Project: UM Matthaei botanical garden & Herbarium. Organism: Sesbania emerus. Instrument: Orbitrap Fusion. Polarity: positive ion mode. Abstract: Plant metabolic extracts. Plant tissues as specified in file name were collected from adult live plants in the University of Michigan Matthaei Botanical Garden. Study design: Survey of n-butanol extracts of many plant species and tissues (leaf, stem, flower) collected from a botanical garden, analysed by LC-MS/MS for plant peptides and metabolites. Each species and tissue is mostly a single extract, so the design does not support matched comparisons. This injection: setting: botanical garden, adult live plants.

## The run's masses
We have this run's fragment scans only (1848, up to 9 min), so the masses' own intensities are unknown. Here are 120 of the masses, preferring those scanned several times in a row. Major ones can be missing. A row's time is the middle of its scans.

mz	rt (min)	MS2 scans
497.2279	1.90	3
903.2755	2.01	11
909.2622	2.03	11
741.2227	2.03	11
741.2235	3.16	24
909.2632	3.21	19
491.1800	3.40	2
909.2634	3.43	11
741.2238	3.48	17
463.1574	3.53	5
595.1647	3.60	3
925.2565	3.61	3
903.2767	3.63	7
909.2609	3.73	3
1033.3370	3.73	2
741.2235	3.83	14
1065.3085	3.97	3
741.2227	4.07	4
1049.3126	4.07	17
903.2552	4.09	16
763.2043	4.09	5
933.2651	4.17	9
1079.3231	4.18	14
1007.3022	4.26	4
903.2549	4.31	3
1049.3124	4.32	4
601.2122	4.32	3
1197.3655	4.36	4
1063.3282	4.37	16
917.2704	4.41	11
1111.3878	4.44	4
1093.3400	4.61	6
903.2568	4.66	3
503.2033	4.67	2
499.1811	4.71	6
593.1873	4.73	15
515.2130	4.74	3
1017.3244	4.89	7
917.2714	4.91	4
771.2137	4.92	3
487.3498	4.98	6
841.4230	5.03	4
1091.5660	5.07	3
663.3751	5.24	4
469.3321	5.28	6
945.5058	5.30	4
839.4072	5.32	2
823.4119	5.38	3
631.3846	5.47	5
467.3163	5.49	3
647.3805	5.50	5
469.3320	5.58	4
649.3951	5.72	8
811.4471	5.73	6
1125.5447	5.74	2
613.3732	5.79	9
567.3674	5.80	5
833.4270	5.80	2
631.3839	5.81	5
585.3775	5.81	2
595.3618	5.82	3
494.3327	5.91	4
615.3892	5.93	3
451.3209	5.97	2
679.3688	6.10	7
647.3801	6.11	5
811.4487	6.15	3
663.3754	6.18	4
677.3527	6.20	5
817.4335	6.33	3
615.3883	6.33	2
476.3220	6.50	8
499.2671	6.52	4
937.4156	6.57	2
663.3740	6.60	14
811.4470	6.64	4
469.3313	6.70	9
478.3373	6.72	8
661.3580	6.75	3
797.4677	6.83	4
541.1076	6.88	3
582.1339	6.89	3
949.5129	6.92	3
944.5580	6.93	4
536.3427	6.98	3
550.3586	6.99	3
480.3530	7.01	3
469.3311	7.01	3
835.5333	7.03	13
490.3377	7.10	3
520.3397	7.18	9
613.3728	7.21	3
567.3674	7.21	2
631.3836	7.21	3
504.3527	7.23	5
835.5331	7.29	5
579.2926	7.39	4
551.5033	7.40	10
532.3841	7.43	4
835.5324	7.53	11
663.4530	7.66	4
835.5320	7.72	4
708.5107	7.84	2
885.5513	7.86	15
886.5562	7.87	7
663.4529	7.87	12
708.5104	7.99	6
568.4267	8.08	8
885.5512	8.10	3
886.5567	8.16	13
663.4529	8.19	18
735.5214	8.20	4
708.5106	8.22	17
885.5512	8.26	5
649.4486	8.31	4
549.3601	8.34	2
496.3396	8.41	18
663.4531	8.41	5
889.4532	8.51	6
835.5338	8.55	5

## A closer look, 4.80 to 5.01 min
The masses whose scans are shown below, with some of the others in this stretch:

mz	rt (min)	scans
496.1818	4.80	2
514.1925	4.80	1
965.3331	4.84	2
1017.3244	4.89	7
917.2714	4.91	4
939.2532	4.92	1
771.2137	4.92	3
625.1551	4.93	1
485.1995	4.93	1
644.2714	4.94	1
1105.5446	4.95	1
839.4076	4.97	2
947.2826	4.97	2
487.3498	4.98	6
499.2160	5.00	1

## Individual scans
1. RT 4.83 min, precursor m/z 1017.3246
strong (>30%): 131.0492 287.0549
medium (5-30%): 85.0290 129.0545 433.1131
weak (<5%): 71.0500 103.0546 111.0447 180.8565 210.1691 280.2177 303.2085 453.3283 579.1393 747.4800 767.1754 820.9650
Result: Ion C48H57O24+, likely [M+H]+ of C48H56O24; structure open. Likely class: Flavonoids.
Fragment ions: m/z 433.1131 C21H21O10+; m/z 287.0549 C15H11O6+; m/z 131.0492 C9H7O+; m/z 129.0545 C6H9O3+; m/z 85.0290 C4H5O2+

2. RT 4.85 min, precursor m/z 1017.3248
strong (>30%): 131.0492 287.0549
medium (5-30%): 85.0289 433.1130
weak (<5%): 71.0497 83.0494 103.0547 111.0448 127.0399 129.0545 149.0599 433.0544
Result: The ion is C48H57O24+. Likely class: Flavonoids.
Fragment ions: m/z 433.1130 C21H21O10+; m/z 287.0549 C15H11O6+; m/z 131.0492 C9H7O+; m/z 85.0289 C4H5O2+; m/z 71.0497 C4H7O+

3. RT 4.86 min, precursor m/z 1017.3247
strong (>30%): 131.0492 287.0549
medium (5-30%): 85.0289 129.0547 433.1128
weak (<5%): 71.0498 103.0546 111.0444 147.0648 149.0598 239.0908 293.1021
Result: The ion is C48H57O24+. Likely class: Flavonoids.
Fragment ions: m/z 433.1128 C21H21O10+; m/z 287.0549 C15H11O6+; m/z 131.0492 C9H7O+; m/z 129.0547 C6H9O3+; m/z 85.0289 C4H5O2+

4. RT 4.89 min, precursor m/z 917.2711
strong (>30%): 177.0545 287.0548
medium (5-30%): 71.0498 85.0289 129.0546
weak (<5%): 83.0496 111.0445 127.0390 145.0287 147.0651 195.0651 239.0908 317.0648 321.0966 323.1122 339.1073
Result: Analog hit: a known compound | CC1OC(OCC2OC(Oc3c(-c4ccc(O)cc4)oc4cc(OC5OC(C)C(O)C(O)C5O)cc(O)c4c3=O)C(O)C(O)C2OC(=O)C=Cc2ccc(O)cc2)C(O)C(O)C1O | [M+H]+ | delta +30.0106 | +CH2O. Ion C43H49O22+, neutral C43H48O22. The formula is firmer than the structure.
Fragment ions: m/z 339.1073 C16H19O8+; m/z 323.1122 C16H19O7+; m/z 321.0966 C16H17O7+; m/z 317.0648 C16H13O7+; m/z 287.0548 C15H11O6+; m/z 195.0651 C10H11O4+; m/z 177.0545 C10H9O3+; m/z 147.0651 C6H11O4+; m/z 129.0546 C6H9O3+; m/z 85.0289 C4H5O2+; m/z 71.0498 C4H7O+

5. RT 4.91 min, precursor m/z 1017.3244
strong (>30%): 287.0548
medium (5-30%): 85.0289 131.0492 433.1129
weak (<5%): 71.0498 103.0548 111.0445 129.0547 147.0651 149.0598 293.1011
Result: The ion is C48H57O24+. Likely class: Flavonoids.
Fragment ions: m/z 433.1129 C21H21O10+; m/z 287.0548 C15H11O6+; m/z 131.0492 C9H7O+; m/z 129.0547 C6H9O3+; m/z 85.0289 C4H5O2+

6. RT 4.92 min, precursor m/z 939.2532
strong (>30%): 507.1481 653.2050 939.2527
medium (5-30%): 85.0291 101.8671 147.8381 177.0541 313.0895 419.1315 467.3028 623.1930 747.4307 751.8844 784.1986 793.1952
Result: Elutes with scan 4, and the two masses fit one molecule, C43H48O22, as [M+H]+ there and [M+Na]+ here. The ion is then C43H48NaO22+.
Fragment ions: m/z 939.2527 precursor; m/z 793.1952 C37H38NaO18+ loss of C6H10O4; m/z 419.1315 C19H24NaO9+; m/z 313.0895 C12H18NaO8+; m/z 177.0541 C10H9O3+; m/z 85.0291 C4H5O2+
Ranked candidates for C43H48O22 [M+Na]+: COc1cc(C=CC(=O)OC2C(C)OC(OC3C(Oc4c(-c5ccc(O)cc5)oc5cc(O)cc(O)c5c4=O)OC(COC4OC(C)C(O)C(O)C4O)C(O)C3O)C(O)C2O)ccc1O (29%); COc1cc(C=CC(=O)OC2C(OCC3OC(Oc4c(-c5ccc(O)cc5)oc5cc(O)cc(O)c5c4=O)C(OC4OC(C)C(O)C(O)C4O)C(O)C3O)OC(C)C(O)C2O)ccc1O (20%); COc1cc(C=CC(=O)OC2C(O)C(C)OC(OCC3OC(Oc4c(-c5ccc(O)cc5)oc5cc(O)cc(O)c5c4=O)C(OC4OC(C)C(O)C(O)C4O)C(O)C3O)C2O)ccc1O (in silico) (3%); none of these (48%)

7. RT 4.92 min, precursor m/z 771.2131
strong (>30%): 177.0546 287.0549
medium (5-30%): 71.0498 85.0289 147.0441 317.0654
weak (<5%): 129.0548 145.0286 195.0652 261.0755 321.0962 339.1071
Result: The ion is C37H39O18+. Likely class: Flavonoids.
Fragment ions: m/z 317.0654 C16H13O7+; m/z 287.0549 C15H11O6+; m/z 177.0546 C10H9O3+; m/z 147.0441 C9H7O2+; m/z 85.0289 C4H5O2+; m/z 71.0498 C4H7O+

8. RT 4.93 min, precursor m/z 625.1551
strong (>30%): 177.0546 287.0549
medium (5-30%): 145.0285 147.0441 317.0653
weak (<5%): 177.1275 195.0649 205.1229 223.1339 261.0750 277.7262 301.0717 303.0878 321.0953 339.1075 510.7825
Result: [M+H]+ of C31H28O14; a weak lead is COc1cc(C=CC(=O)OCC2OC(Oc3cc(O)c4c(=O)cc(-c5ccc(O)c(O)c5)oc4c3)C(O)C(O)C2O)ccc1O or something close to it. Likely class: Flavonoids.
Fragment ions: m/z 317.0653 C16H13O7+; m/z 287.0549 C15H11O6+; m/z 177.0546 C10H9O3+; m/z 147.0441 C9H7O2+; m/z 145.0285 C9H5O2+

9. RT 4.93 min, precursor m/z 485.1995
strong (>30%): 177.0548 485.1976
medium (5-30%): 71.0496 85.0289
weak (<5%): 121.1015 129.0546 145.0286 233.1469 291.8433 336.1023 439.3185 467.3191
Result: Tentative formulas, best first: C21H34NaO11+ 0.62; C27H33O6S+ 0.22. Top candidate: [M+Na]+ of C21H34O11. If C21H34NaO11+: fragment formulas: 177.0548 C10H9O3+, 145.0286 C9H5O2+, 129.0546 C6H9O3+, 121.1015 C9H13+, 85.0289 C4H5O2+, 71.0496 C4H7O+.

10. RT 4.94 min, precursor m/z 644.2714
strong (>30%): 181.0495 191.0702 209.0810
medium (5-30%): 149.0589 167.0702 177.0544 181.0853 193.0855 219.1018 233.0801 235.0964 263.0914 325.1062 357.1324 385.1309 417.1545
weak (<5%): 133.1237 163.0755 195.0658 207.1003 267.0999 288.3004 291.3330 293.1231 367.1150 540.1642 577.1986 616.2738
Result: Ion C33H42NO12+, likely [M+NH4]+ of C33H38O12; structure open.
Fragment ions: m/z 616.2738 C32H42NO11+ loss of CO; m/z 417.1545 C22H25O8+; m/z 357.1324 C20H21O6+; m/z 325.1062 C19H17O5+; m/z 263.0914 C14H15O5+; m/z 235.0964 C13H15O4+; m/z 233.0801 C13H13O4+; m/z 219.1018 C13H15O3+; m/z 209.0810 C11H13O4+; m/z 195.0658 C10H11O4+; m/z 193.0855 C11H13O3+; m/z 191.0702 C11H11O3+; m/z 181.0853 C10H13O3+; m/z 181.0495 C9H9O4+; m/z 177.0544 C10H9O3+; m/z 167.0702 C9H11O3+; m/z 149.0589 C9H9O2+

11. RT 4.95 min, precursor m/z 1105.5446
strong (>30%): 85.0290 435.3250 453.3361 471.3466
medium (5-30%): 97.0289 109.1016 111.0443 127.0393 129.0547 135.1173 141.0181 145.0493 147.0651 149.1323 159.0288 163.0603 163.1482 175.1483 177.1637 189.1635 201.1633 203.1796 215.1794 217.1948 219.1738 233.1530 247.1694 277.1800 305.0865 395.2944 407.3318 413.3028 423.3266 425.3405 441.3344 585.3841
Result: [M+H]+ of C53H84O24; a weak lead is CC1OC(OC2C(OC3C(OC4CCC5(C)C(CCC6(C)C5CC=C5C7CC(C)(C(=O)OC8OC(CO)C(O)C(O)C8O)CC(O)C7(C)CCC56C)C4(C)CO)OC(C(=O)O)C(O)C3O)OCC(O)C2O)C(O)C(O)C1O or something close to it.
Fragment ions: m/z 471.3466 C30H47O4+; m/z 453.3361 C30H45O3+; m/z 435.3250 C30H43O2+; m/z 425.3405 C29H45O2+; m/z 423.3266 C29H43O2+; m/z 407.3318 C29H43O+; m/z 395.2944 C27H39O2+; m/z 305.0865 C12H17O9+; m/z 277.1800 C17H25O3+; m/z 247.1694 C16H23O2+; m/z 233.1530 C15H21O2+; m/z 219.1738 C15H23O+; m/z 217.1948 C16H25+; m/z 215.1794 C16H23+; m/z 203.1796 C15H23+; m/z 201.1633 C15H21+; m/z 189.1635 C14H21+; m/z 177.1637 C13H21+; m/z 175.1483 C13H19+; m/z 163.1482 C12H19+; m/z 163.0603 C6H11O5+; m/z 159.0288 C6H7O5+; m/z 149.1323 C11H17+; m/z 147.0651 C6H11O4+; m/z 145.0493 C6H9O4+; m/z 141.0181 C6H5O4+; m/z 135.1173 C10H15+; m/z 129.0547 C6H9O3+; m/z 127.0393 C6H7O3+; m/z 111.0443 C6H7O2+; m/z 109.1016 C8H13+; m/z 97.0289 C5H5O2+; m/z 85.0290 C4H5O2+

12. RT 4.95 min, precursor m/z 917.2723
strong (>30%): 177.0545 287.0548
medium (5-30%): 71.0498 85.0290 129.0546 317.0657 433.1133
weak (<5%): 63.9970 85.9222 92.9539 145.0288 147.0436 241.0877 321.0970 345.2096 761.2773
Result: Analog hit: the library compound | CC1OC(OCC2OC(Oc3c(-c4ccc(O)cc4)oc4cc(OC5OC(C)C(O)C(O)C5O)cc(O)c4c3=O)C(O)C(O)C2OC(=O)C=Cc2ccc(O)cc2)C(O)C(O)C1O | [M+H]+ | delta +30.0106 | +CH2O. That gives C43H48O22 ([M+H]+). The link is tentative.
Fragment ions: m/z 433.1133 C21H21O10+; m/z 321.0970 C16H17O7+; m/z 317.0657 C16H13O7+; m/z 287.0548 C15H11O6+; m/z 177.0545 C10H9O3+; m/z 147.0436 C9H7O2+; m/z 129.0546 C6H9O3+; m/z 85.0290 C4H5O2+; m/z 71.0498 C4H7O+

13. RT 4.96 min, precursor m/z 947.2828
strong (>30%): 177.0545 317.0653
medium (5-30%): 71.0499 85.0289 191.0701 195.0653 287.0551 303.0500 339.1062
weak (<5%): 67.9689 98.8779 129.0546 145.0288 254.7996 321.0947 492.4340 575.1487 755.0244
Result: The ion is C44H51O23+. Likely class: Flavonoids.
Fragment ions: m/z 339.1062 C16H19O8+; m/z 317.0653 C16H13O7+; m/z 303.0500 C15H11O7+; m/z 287.0551 C15H11O6+; m/z 195.0653 C10H11O4+; m/z 191.0701 C11H11O3+; m/z 177.0545 C10H9O3+; m/z 129.0546 C6H9O3+; m/z 85.0289 C4H5O2+; m/z 71.0499 C4H7O+

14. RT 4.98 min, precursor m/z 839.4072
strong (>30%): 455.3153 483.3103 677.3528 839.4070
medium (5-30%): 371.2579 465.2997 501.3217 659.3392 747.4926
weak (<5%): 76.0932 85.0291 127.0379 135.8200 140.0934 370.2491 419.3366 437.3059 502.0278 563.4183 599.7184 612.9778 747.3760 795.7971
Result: Ion C42H63O17+, likely [M+H]+ of C42H62O17; structure open. A better scan would help confirm this.
Fragment ions: m/z 839.4070 precursor; m/z 677.3528 C36H53O12+ loss of C6H10O5; m/z 501.3217 C30H45O6+; m/z 483.3103 C30H43O5+; m/z 465.2997 C30H41O4+; m/z 455.3153 C29H43O4+; m/z 371.2579 C24H35O3+; m/z 85.0291 C4H5O2+

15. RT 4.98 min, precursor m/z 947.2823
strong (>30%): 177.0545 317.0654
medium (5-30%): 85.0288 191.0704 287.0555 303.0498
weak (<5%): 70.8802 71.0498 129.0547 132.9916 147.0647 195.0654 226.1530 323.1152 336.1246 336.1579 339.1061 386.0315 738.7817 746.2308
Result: The ion is C44H51O23+. Likely class: Flavonoids.
Fragment ions: m/z 317.0654 C16H13O7+; m/z 303.0498 C15H11O7+; m/z 287.0555 C15H11O6+; m/z 191.0704 C11H11O3+; m/z 177.0545 C10H9O3+; m/z 129.0547 C6H9O3+; m/z 85.0288 C4H5O2+; m/z 71.0498 C4H7O+

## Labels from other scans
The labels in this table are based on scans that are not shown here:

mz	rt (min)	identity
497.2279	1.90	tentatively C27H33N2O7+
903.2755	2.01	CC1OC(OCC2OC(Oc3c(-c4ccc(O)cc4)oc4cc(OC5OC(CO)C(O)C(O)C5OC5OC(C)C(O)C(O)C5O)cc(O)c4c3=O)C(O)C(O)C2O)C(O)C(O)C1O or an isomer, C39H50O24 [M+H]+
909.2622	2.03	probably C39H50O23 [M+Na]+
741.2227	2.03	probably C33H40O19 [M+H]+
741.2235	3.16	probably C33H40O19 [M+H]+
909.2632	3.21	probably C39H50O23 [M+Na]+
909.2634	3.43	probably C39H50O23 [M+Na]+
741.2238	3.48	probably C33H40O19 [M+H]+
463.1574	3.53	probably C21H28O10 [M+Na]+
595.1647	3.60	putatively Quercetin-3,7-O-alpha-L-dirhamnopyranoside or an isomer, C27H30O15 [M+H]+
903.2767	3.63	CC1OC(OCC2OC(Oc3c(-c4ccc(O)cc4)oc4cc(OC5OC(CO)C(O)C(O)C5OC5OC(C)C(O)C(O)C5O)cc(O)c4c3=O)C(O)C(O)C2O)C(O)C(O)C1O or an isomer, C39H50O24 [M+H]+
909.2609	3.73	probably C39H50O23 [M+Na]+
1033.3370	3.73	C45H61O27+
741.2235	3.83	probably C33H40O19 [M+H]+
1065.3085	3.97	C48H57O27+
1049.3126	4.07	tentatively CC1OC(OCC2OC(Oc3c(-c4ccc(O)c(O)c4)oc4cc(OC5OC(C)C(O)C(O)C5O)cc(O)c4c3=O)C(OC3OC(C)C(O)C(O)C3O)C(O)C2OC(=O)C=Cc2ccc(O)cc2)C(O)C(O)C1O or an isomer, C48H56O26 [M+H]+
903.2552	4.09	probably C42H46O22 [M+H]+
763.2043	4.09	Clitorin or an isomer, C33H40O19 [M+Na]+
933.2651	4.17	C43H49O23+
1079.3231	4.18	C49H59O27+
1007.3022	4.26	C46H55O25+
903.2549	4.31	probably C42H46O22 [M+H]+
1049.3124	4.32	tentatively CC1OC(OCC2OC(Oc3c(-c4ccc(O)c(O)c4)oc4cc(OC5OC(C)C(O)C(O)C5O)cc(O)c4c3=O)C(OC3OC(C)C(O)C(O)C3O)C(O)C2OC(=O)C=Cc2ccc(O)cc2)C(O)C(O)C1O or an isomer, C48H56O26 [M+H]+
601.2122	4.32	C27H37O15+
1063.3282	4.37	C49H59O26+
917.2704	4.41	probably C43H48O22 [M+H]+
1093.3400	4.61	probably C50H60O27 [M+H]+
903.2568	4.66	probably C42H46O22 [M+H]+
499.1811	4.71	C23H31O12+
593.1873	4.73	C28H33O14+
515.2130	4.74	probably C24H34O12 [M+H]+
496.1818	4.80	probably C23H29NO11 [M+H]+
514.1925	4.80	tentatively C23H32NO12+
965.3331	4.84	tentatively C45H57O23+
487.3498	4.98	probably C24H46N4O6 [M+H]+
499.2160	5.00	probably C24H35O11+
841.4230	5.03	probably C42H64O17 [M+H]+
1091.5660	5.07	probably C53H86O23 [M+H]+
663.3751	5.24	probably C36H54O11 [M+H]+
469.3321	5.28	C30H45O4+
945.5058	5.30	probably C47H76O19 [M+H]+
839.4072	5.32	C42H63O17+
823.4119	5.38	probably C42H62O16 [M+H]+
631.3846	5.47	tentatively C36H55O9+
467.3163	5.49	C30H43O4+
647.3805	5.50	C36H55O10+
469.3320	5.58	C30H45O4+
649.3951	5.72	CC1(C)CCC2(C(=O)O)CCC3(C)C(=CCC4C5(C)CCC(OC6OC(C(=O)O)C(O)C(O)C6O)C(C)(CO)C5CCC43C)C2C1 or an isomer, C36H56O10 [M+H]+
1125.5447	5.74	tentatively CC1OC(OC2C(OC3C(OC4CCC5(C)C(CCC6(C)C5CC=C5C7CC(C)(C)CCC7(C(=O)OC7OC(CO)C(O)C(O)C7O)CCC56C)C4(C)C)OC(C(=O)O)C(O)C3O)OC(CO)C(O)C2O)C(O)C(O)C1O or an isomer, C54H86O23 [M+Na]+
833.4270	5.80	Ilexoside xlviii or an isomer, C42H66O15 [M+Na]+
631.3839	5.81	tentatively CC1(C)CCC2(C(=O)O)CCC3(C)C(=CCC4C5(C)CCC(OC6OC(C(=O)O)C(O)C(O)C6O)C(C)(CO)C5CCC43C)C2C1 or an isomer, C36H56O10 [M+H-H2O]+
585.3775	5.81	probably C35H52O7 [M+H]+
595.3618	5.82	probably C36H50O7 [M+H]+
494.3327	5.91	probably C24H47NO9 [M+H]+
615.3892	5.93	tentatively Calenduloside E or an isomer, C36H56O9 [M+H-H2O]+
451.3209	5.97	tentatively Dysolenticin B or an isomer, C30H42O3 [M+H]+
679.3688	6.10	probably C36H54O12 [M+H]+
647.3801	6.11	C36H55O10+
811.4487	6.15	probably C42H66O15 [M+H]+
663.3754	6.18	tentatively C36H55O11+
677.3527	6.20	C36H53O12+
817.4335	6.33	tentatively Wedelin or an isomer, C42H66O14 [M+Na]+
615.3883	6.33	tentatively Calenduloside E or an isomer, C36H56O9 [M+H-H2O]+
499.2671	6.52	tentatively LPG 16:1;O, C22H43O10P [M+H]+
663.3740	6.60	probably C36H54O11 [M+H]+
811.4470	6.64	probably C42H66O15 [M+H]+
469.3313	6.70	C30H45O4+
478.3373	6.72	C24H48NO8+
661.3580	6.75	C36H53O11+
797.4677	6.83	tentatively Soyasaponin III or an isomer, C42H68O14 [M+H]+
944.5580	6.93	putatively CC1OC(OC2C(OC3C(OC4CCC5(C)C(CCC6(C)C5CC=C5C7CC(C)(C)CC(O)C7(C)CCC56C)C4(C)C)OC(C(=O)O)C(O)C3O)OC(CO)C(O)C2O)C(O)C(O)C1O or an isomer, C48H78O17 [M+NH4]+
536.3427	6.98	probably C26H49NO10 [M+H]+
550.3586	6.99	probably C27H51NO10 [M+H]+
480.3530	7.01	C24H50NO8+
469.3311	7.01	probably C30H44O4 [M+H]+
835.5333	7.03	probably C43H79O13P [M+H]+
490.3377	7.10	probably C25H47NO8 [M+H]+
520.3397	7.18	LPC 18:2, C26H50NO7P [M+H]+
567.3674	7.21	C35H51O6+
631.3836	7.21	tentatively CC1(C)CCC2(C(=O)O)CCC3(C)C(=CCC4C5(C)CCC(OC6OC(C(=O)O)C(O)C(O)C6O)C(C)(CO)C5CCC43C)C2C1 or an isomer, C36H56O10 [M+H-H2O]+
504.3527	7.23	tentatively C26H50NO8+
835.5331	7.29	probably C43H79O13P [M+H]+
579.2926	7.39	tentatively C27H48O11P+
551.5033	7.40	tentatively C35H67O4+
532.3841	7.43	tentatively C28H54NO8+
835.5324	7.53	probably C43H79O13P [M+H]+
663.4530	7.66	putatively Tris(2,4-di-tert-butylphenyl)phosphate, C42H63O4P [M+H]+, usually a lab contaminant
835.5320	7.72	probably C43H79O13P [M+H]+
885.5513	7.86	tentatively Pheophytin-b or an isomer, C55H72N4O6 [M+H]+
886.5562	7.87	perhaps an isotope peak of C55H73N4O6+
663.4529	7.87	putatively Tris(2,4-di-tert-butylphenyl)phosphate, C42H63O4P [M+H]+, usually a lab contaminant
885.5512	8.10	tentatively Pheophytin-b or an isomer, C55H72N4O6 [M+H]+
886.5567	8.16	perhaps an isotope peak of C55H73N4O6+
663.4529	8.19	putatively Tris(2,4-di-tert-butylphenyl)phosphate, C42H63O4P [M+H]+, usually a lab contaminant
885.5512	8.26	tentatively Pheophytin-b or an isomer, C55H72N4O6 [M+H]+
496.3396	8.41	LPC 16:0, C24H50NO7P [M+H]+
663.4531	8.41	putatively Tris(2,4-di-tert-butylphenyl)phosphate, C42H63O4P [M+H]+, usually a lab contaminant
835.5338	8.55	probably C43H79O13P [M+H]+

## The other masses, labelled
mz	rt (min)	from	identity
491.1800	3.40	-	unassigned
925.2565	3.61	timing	probably [M+Na]+ of the molecule that gives 903.2767 (C39H50O24)
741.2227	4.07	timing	probably [M+H]+ of the molecule that gives 763.2043 (Clitorin or an isomer)
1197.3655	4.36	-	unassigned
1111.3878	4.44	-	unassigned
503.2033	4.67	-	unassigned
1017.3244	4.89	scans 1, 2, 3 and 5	probably C48H56O24 [M+H]+
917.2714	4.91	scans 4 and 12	probably C43H48O22 [M+H]+
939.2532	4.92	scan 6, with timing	probably [M+Na]+ of the molecule that gives 917.2714 (C43H48O22)
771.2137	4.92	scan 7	C37H39O18+
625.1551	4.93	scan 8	tentatively COc1cc(C=CC(=O)OCC2OC(Oc3cc(O)c4c(=O)cc(-c5ccc(O)c(O)c5)oc4c3)C(O)C(O)C2O)ccc1O or an isomer, C31H28O14 [M+H]+
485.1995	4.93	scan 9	unassigned
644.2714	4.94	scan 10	probably C33H38O12 [M+NH4]+
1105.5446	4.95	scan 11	tentatively CC1OC(OC2C(OC3C(OC4CCC5(C)C(CCC6(C)C5CC=C5C7CC(C)(C(=O)OC8OC(CO)C(O)C(O)C8O)CC(O)C7(C)CCC56C)C4(C)CO)OC(C(=O)O)C(O)C3O)OCC(O)C2O)C(O)C(O)C1O or an isomer, C53H84O24 [M+H]+
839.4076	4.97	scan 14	probably C42H62O17 [M+H]+
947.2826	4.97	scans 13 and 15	C44H51O23+
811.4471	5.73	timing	probably [M+H]+ of the molecule that gives 833.4270 (Ilexoside xlviii or an isomer)
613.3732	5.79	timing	probably [M+H-2H2O]+ of the molecule that gives 649.3951 (C36H56O10)
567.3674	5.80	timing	probably [M+H-H2O]+ of the molecule that gives 585.3775 (C35H52O7)
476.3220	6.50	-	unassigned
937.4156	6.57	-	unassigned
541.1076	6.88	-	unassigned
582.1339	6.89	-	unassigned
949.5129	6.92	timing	probably [M+Na]+ of the molecule that gives 944.5580 (C48H78O17)
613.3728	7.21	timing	probably [M+H-2H2O]+ of the molecule that gives 631.3836 (C36H56O10)
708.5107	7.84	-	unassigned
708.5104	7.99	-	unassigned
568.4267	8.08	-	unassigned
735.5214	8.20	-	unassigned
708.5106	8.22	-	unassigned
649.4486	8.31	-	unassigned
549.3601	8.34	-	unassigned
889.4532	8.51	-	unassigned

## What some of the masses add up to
- At 3.63 min, 2 masses probably come from one molecule, CC1OC(OCC2OC(Oc3c(-c4ccc(O)cc4)oc4cc(OC5OC(CO)C(O)C(O)C5OC5OC(C)C(O)C(O)C5O)cc(O)c4c3=O)C(O)C(O)C2O)C(O)C(O)C1O or an isomer (C39H50O24): 903.2767 [M+H]+ and 925.2565 [M+Na]+.
- At 4.09 min, 2 masses probably come from one molecule, Clitorin or an isomer (C33H40O19): 763.2043 [M+Na]+ and 741.2227 [M+H]+.
- At 4.91 min, 2 masses probably come from one molecule, C43H48O22: 917.2714 [M+H]+ and 939.2532 [M+Na]+.
- At 5.72 min, 2 masses probably come from one molecule, CC1(C)CCC2(C(=O)O)CCC3(C)C(=CCC4C5(C)CCC(OC6OC(C(=O)O)C(O)C(O)C6O)C(C)(CO)C5CCC43C)C2C1 or an isomer (C36H56O10): 649.3951 [M+H]+ and 613.3732 [M+H-2H2O]+.
- At 5.80 min, 2 masses probably come from one molecule, Ilexoside xlviii or an isomer (C42H66O15): 833.4270 [M+Na]+ and 811.4471 [M+H]+.
- At 5.81 min, 2 masses probably come from one molecule, C35H52O7: 585.3775 [M+H]+ and 567.3674 [M+H-H2O]+.
- At 6.93 min, 2 masses probably come from one molecule, putatively CC1OC(OC2C(OC3C(OC4CCC5(C)C(CCC6(C)C5CC=C5C7CC(C)(C)CC(O)C7(C)CCC56C)C4(C)C)OC(C(=O)O)C(O)C3O)OC(CO)C(O)C2O)C(O)C(O)C1O or an isomer (C48H78O17): 944.5580 [M+NH4]+ and 949.5129 [M+Na]+.
- At 7.21 min, 2 masses probably come from one molecule, tentatively CC1(C)CCC2(C(=O)O)CCC3(C)C(=CCC4C5(C)CCC(OC6OC(C(=O)O)C(O)C(O)C6O)C(C)(CO)C5CCC43C)C2C1 or an isomer (C36H56O10): 631.3836 [M+H-H2O]+ and 613.3728 [M+H-2H2O]+.